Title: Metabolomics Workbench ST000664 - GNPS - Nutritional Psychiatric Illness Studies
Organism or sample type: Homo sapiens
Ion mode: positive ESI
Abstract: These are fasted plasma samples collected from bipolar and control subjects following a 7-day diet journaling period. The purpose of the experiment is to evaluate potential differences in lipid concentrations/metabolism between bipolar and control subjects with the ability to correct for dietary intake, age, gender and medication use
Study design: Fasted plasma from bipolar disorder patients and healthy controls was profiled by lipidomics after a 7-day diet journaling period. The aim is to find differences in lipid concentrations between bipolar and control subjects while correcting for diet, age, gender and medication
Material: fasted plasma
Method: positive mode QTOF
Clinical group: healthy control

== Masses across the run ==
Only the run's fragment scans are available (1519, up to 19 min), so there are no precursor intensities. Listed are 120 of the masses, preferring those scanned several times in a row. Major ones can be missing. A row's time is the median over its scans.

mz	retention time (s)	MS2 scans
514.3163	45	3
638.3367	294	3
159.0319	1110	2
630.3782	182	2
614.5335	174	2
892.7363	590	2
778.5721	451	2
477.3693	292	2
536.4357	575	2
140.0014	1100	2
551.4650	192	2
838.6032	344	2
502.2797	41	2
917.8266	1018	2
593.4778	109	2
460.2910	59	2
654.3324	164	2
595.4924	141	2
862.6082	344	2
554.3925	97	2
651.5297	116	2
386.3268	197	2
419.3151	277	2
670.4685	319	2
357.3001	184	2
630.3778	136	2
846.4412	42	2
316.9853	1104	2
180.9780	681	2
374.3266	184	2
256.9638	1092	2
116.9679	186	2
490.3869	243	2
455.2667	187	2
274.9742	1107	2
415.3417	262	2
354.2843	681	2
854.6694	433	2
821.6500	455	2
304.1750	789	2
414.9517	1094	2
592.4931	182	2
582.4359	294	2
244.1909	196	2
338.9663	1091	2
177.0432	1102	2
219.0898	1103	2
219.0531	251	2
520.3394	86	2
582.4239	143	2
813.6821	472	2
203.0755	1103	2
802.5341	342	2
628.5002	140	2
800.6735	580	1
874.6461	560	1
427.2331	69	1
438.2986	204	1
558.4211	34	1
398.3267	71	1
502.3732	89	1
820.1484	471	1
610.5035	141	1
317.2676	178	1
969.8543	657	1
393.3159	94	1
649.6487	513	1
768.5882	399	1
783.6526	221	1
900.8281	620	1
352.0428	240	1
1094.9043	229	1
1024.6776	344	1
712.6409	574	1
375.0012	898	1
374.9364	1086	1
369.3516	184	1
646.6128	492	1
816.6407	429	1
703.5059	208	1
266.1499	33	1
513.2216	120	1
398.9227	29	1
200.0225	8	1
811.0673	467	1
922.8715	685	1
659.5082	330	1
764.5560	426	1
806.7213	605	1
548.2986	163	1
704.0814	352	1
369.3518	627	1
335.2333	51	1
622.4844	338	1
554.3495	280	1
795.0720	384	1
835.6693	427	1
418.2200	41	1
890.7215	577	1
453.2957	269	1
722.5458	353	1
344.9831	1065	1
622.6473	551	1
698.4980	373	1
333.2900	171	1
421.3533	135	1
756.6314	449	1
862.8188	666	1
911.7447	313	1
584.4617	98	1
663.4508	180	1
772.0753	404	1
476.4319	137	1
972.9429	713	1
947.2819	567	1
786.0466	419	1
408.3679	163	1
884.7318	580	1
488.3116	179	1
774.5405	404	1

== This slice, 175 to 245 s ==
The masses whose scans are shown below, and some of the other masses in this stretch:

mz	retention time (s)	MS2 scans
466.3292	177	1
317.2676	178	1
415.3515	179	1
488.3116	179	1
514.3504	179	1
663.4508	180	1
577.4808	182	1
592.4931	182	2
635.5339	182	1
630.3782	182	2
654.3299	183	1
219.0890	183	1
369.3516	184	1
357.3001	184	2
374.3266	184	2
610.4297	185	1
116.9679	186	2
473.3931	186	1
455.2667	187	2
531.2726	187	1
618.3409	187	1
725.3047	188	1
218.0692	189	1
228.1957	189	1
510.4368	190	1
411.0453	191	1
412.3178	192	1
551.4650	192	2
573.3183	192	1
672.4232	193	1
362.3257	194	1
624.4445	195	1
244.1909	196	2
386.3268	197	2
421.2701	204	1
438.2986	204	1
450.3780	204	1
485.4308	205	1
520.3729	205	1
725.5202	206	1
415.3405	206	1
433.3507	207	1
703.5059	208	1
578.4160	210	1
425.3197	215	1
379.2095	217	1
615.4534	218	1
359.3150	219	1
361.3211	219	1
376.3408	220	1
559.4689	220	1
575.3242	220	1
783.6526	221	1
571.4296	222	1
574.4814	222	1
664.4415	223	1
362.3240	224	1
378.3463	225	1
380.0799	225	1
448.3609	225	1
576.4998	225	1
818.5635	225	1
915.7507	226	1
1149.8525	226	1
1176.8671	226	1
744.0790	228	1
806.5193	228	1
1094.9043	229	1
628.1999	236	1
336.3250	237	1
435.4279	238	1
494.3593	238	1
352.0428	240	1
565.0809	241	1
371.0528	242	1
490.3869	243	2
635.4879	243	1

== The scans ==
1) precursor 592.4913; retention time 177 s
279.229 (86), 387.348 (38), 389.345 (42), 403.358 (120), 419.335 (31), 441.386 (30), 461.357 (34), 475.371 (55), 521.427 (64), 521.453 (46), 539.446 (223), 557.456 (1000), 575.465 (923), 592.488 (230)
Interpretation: Likely formula C36H62O5 ([M+NH4]+, ion C36H66NO5+). Estimated probability 0.91.
Peak formulas, by exact mass: 575.465: C36H63O5+ (loss of NH3); 557.456: C36H61O4+ (loss of H2O + NH3); 539.446: C36H59O3+ (loss of 2 H2O + NH3); 521.453: C33H61O4+ (loss of C3H5NO); 403.358: C27H47O2+; 389.345: C26H45O2+

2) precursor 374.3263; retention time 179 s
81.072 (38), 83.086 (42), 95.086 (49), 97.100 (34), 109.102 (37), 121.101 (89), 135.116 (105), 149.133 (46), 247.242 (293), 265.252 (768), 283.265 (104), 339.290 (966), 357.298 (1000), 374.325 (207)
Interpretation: Lipid MG 18:1 (C21H40O4, [M+NH4]+); chains and positions are not fixed. Estimated probability 0.91.
Peak formulas, by exact mass: 374.325: C21H44NO4+ (precursor); 357.298: C21H41O4+ (loss of NH3); 339.290: C21H39O3+ (loss of H2O + NH3); 283.265: C18H35O2+ (loss of C3H9NO2); 265.252: C18H33O+; 247.242: C18H31+; 149.133: C11H17+; 135.116: C10H15+; 121.101: C9H13+; 95.086: C7H11+; 83.086: C6H11+

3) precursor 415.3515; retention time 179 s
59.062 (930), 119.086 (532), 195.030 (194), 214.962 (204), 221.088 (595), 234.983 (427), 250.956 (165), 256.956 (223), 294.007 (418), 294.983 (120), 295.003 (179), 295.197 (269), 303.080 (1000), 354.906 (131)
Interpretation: Composition C23H47N2O4+; not identified further. Another ion of the same compound would help confirm this.

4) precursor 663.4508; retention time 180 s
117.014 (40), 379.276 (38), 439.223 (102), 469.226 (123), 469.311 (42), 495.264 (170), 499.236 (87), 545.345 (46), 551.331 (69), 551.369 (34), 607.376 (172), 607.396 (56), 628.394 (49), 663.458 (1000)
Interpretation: Ion formula probably C42H64O4P+.

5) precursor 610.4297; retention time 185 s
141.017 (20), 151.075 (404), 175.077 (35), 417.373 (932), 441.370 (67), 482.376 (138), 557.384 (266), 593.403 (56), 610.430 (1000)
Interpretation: Likely formula C34H56O8 ([M+NH4]+, ion C34H60NO8+). Estimated probability 1.00. Likely class: Prenol lipids.
Peak formulas, by exact mass: 610.430: C34H60NO8+ (precursor); 593.403: C34H57O8+ (loss of NH3); 557.384: C34H53O6+ (loss of 2 H2O + NH3); 441.370: C30H49O2+; 417.373: C28H49O2+; 151.075: C9H11O2+
Chance of each structure for C34H56O8 [M+NH4]+: Cc1c(OC2OC(C(=O)O)C(O)C(O)C2O)cc2c(c1C)OC(C)(CCCC(C)CCCC(C)CCCC(C)C)CC2 (in silico): 0.19; something else: 0.81

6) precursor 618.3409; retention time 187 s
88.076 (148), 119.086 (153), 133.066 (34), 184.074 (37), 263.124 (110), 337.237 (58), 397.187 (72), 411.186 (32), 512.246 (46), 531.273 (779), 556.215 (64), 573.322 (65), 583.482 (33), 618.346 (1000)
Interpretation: Low-mass fragments fit 119.086 C9H11+, 88.076 C4H10NO+. No confident formula. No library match.

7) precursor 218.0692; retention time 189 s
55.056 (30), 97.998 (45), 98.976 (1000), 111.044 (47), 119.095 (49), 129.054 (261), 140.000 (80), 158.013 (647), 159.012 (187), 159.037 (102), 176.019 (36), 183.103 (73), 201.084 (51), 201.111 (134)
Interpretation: Reads as calcium adduct ion (CaC7H16NO4+). Estimated probability 0.62.

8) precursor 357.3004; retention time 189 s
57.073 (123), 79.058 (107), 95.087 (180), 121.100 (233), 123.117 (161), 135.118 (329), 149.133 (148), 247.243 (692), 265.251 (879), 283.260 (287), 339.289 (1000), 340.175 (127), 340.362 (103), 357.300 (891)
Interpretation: Comes out with scan 2, and the two masses fit one molecule, C21H40O4, as [M+NH4]+ there and [M+H]+ here. Likely the lipid MG 18:1 (C21H40O4, [M+H]+). A better scan would help confirm this. Estimated probability 0.78.
Peak formulas, by exact mass: 357.300: C21H41O4+ (precursor); 339.289: C21H39O3+ (loss of H2O); 247.243: C18H31+; 149.133: C11H17+; 135.118: C10H15+; 123.117: C9H15+; 121.100: C9H13+

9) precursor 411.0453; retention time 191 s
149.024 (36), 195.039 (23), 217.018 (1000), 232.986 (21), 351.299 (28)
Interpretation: Formula candidates: C12H16N2O12P+ 0.08. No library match.

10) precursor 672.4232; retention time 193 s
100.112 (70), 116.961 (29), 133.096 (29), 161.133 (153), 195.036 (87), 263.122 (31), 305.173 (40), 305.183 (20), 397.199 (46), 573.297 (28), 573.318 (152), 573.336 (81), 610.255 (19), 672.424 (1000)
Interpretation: Low-mass fragments fit 161.133 C12H17+, 100.112 C6H14N+. No confident formula. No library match.

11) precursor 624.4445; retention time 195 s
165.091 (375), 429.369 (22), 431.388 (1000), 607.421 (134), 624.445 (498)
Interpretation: Likely formula C35H58O8 ([M+NH4]+, ion C35H62NO8+). Estimated probability 1.00. Likely class: Prenol lipids.
Peak formulas, by exact mass: 624.445: C35H62NO8+ (precursor); 607.421: C35H59O8+ (loss of NH3); 431.388: C29H51O2+; 165.091: C10H13O2+
Chance of each structure for C35H58O8 [M+NH4]+: Cc1c(C)c2c(c(C)c1OC1OC(C(=O)O)C(O)C(O)C1O)CCC(C)(CCCC(C)CCCC(C)CCCC(C)C)O2 (in silico): 0.23; something else: 0.77

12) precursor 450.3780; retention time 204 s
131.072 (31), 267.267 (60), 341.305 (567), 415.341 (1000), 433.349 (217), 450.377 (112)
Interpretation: Tentatively 3-(2,3-Dihydroxypropoxy)-2-hydroxypropyl stearate, CCCCCCCCCCCCCCCCCC(=O)OCC(O)COCC(O)CO or a related isomer (C24H48O6, [M+NH4]+). Estimated probability 0.65. Likely class: Glycerolipids.
Peak formulas, by exact mass: 450.377: C24H52NO6+ (precursor); 415.341: C24H47O5+ (loss of H2O + NH3); 341.305: C21H41O3+

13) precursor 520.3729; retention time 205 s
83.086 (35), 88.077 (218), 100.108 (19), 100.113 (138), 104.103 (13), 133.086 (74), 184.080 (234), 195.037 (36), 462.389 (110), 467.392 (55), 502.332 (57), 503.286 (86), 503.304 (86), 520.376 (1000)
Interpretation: Low-mass fragments fit 100.113 C6H14N+, 88.077 C4H10NO+, 83.086 C6H11+. No confident formula. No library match.

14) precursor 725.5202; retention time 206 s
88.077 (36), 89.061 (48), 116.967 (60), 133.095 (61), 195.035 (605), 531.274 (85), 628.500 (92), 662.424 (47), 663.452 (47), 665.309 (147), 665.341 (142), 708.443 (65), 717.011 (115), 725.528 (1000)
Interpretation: Low-mass fragments fit 89.061 C4H9O2+, 88.077 C4H10NO+. No confident formula. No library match.

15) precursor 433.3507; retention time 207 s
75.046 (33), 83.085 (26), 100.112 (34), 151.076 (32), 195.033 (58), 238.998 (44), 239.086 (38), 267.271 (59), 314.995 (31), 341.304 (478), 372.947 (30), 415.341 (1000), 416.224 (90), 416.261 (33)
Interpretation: Comes out with scan 12, and the two masses fit one molecule, C24H48O6, as [M+NH4]+ there and [M+H]+ here. So this ion is probably C24H49O6+.
Peak formulas, by exact mass: 415.341: C24H47O5+ (loss of H2O); 341.304: C21H41O3+ (loss of C3H8O3)
Chance of each structure for C24H48O6 [M+H]+: 3-(2,3-Dihydroxypropoxy)-2-hydroxypropyl stearate, CCCCCCCCCCCCCCCCCC(=O)OCC(O)COCC(O)CO: 0.25; CC(C)CCCCCCCCCCCCCCC(=O)OCC(O)COCC(O)CO: 0.09; something else: 0.66

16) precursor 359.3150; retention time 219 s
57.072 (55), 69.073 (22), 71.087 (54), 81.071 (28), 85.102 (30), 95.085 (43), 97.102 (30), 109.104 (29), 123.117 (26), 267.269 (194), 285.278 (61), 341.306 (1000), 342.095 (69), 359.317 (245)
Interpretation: C21H42O4, [M+H]+: MG 18:0 or an isomer (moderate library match).
Peak formulas, by exact mass: 359.317: C21H43O4+ (precursor); 341.306: C21H41O3+ (loss of H2O); 285.278: C18H37O2+ (loss of C3H6O2); 267.269: C18H35O+ (loss of C3H8O3); 123.117: C9H15+; 97.102: C7H13+; 95.085: C7H11+; 85.102: C6H13+

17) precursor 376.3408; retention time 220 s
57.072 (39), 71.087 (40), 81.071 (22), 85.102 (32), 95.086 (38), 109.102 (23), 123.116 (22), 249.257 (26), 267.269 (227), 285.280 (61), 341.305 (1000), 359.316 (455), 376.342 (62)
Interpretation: Appears at about the same time as scan 16, and together they fit one molecule, C21H42O4, as [M+H]+ there and [M+NH4]+ here. So this ion is probably C21H46NO4+.
Peak formulas, by exact mass: 376.342: C21H46NO4+ (precursor); 359.316: C21H43O4+ (loss of NH3); 341.305: C21H41O3+ (loss of H2O + NH3); 285.280: C18H37O2+ (loss of C3H9NO2); 267.269: C18H35O+

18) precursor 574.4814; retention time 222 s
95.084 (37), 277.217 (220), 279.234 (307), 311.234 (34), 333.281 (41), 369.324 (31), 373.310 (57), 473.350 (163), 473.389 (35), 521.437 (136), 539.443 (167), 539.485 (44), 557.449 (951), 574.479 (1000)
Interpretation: Composition C36H64NO4+; not identified further.

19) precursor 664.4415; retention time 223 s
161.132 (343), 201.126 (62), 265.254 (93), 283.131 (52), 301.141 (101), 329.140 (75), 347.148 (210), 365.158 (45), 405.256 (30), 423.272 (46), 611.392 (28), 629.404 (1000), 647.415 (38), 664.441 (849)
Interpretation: Ion formula probably C37H62NO9+. Estimated probability 0.64.
Peak formulas, by exact mass: 664.441: C37H62NO9+ (precursor); 629.404: C37H57O8+ (loss of H2O + NH3); 423.272: C24H39O6+; 347.148: C19H23O6+; 329.140: C19H21O5+; 265.254: C18H33O+; 201.126: C14H17O+; 161.132: C12H17+

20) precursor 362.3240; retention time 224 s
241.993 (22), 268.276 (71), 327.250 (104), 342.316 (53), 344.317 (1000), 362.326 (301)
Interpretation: Ion formula probably C20H44NO4+. Estimated probability 0.72.
Peak formulas, by exact mass: 362.326: C20H44NO4+ (precursor); 344.317: C20H42NO3+ (loss of H2O)

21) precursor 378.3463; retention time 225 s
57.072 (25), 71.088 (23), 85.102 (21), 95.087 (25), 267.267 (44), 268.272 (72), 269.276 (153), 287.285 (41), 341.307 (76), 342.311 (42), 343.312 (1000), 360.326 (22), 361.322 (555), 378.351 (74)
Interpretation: Losses from the precursor: NH3 to 361.322, H2O + NH3 to 343.312. Formula candidates: C23H44N3O+ 0.92. If right, neutral C23H43N3O, [M+H]+. If C23H44N3O+: fragments: 361.322 C23H41N2O+, 343.312 C23H39N2+. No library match.

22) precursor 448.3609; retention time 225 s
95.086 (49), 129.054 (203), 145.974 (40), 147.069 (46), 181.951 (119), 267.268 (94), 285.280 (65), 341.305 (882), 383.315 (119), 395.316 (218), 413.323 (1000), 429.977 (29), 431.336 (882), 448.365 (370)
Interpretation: Composition C24H50NO6+; not identified further. Estimated probability 1.00. Likely class: Glycerolipids.
Peak formulas, by exact mass: 448.365: C24H50NO6+ (precursor); 431.336: C24H47O6+ (loss of NH3); 395.316: C24H43O4+ (loss of 2 H2O + NH3); 383.315: C23H43O4+; 341.305: C21H41O3+; 285.280: C18H37O2+; 267.268: C18H35O+; 129.054: C6H9O3+; 95.086: C7H11+

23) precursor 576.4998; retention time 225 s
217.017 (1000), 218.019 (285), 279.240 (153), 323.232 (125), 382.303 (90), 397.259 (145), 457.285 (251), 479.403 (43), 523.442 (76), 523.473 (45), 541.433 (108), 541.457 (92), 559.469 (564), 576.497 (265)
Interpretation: Composition C36H66NO4+; not identified further. A better scan would help confirm this.

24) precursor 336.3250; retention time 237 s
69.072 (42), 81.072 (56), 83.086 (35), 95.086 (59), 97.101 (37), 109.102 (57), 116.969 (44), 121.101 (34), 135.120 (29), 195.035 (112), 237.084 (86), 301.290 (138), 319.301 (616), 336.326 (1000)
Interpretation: Ion formula probably C22H42NO+. Estimated probability 0.80.
Peak formulas, by exact mass: 336.326: C22H42NO+ (precursor); 319.301: C22H39O+ (loss of NH3); 301.290: C22H37+ (loss of H2O + NH3); 121.101: C9H13+; 109.102: C8H13+; 97.101: C7H13+; 95.086: C7H11+; 83.086: C6H11+

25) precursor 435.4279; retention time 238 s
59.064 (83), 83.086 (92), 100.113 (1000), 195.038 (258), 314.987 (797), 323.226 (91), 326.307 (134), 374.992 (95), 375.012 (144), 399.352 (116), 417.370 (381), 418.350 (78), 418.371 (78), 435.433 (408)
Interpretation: Ion formula probably C28H55N2O+. A better scan would help confirm this.

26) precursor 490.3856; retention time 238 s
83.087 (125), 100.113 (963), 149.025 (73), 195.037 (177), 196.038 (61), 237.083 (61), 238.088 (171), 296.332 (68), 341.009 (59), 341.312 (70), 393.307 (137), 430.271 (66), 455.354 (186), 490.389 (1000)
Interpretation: Likely formula C30H51NO4 ([M+H]+, ion C30H52NO4+). Estimated probability 0.72. Likely class: Steroids and steroid derivatives. A better scan would help confirm this.
Peak formulas, by exact mass: 490.389: C30H52NO4+ (precursor); 455.354: C30H47O3+ (loss of H2O + NH3); 296.332: C20H42N+; 149.025: C8H5O3+; 100.113: C6H14N+; 83.087: C6H11+

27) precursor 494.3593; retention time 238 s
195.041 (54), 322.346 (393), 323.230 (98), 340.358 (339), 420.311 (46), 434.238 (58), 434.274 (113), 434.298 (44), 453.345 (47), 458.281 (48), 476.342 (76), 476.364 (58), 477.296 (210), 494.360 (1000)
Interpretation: Likely the lipid LPE O-20:1 (C25H52NO6P, [M+H]+).

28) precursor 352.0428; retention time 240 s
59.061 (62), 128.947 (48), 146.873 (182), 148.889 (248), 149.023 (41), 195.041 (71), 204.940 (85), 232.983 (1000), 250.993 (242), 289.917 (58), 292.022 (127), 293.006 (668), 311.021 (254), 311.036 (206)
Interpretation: Losses from the precursor: C2H4O2 to 292.022. Low-mass fragments fit 59.061 C2H7N2+. Formula candidates: C10H14N3O9S+ 0.14. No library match.

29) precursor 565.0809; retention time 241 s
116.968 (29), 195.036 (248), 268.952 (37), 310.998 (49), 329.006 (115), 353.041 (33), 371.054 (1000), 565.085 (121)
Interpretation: Formula candidates: C27H22N2O8PS+ 0.13. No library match.

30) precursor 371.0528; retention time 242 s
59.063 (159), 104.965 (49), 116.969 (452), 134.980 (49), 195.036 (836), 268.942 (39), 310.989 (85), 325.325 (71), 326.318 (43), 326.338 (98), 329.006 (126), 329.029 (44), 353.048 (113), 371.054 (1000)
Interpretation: Reads as metal adduct ion. Estimated probability 0.78.

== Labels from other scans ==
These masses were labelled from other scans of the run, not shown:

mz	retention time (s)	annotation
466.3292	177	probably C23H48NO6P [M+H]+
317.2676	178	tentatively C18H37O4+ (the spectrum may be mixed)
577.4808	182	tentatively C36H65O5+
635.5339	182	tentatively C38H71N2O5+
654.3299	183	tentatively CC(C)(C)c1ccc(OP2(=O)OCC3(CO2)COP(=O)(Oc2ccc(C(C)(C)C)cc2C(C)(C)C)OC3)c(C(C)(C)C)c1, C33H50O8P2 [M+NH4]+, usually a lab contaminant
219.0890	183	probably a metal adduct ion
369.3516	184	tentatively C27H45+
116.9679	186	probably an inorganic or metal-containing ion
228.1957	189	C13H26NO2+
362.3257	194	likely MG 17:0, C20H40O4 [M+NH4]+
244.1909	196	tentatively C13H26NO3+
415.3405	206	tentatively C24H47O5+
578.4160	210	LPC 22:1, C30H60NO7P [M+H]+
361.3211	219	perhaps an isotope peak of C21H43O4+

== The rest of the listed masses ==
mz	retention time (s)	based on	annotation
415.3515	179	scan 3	probably C23H47N2O4+
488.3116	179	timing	probably [M+Na]+ of the molecule that gives 466.3292 (C23H48NO6P)
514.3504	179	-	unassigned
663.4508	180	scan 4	tentatively C42H64O4P+
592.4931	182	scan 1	probably C36H62O5 [M+NH4]+
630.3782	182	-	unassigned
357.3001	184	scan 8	likely MG 18:1, C21H40O4 [M+H]+
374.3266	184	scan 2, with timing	probably [M+NH4]+ of the molecule that gives 357.3001 (likely MG 18:1)
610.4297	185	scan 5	probably C34H56O8 [M+NH4]+
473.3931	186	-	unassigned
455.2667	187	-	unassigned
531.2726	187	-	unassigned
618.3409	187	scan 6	unassigned
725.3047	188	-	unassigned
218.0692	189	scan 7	probably a calcium adduct ion
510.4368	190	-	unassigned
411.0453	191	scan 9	unassigned
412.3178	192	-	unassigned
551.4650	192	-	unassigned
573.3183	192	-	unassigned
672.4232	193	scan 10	unassigned
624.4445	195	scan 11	probably C35H58O8 [M+NH4]+
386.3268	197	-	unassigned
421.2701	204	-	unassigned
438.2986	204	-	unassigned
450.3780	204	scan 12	tentatively 3-(2,3-Dihydroxypropoxy)-2-hydroxypropyl stearate or an isomer, C24H48O6 [M+NH4]+, usually a lab contaminant
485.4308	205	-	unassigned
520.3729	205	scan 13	unassigned
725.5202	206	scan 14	unassigned
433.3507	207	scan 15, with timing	probably [M+H]+ of the molecule that gives 450.3780 (C24H48O6), usually a lab contaminant
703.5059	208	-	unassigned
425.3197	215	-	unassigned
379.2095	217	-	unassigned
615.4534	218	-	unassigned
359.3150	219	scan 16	tentatively MG 18:0 or an isomer, C21H42O4 [M+H]+
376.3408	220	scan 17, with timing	probably [M+NH4]+ of the molecule that gives 359.3150 (tentatively MG 18:0 or an isomer)
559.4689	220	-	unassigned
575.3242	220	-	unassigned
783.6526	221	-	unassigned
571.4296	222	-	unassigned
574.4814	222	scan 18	probably C36H64NO4+
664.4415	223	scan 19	tentatively C37H62NO9+
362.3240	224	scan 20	tentatively C20H44NO4+
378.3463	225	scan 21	unassigned
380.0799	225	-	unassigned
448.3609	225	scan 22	C24H50NO6+
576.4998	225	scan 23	probably C36H66NO4+
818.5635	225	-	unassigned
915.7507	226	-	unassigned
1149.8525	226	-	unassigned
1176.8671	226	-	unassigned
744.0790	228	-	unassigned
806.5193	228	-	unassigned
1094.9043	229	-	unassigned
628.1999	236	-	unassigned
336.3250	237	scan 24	tentatively C22H42NO+
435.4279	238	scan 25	tentatively C28H55N2O+
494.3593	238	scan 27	likely LPE O-20:1, C25H52NO6P [M+H]+
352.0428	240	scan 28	unassigned
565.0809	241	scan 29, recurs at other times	unassigned (perhaps background, or a peak's tail)
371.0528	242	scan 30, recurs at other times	probably a metal adduct ion (perhaps background, or a peak's tail)
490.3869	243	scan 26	probably C30H51NO4 [M+H]+
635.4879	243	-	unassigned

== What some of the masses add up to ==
- At 177 s, 2 masses probably come from one molecule, C23H48NO6P: 466.3292 [M+H]+ and 488.3116 [M+Na]+.
- At 184 s, 2 masses probably come from one molecule, likely MG 18:1 (C21H40O4): 357.3001 [M+H]+ and 374.3266 [M+NH4]+.
- At 204 s, 2 masses probably come from one molecule, tentatively 3-(2,3-Dihydroxypropoxy)-2-hydroxypropyl stearate or an isomer (C24H48O6), usually a lab contaminant: 450.3780 [M+NH4]+ and 433.3507 [M+H]+.
- At 219 s, 2 masses probably come from one molecule, tentatively MG 18:0 or an isomer (C21H42O4): 359.3150 [M+H]+ and 376.3408 [M+NH4]+.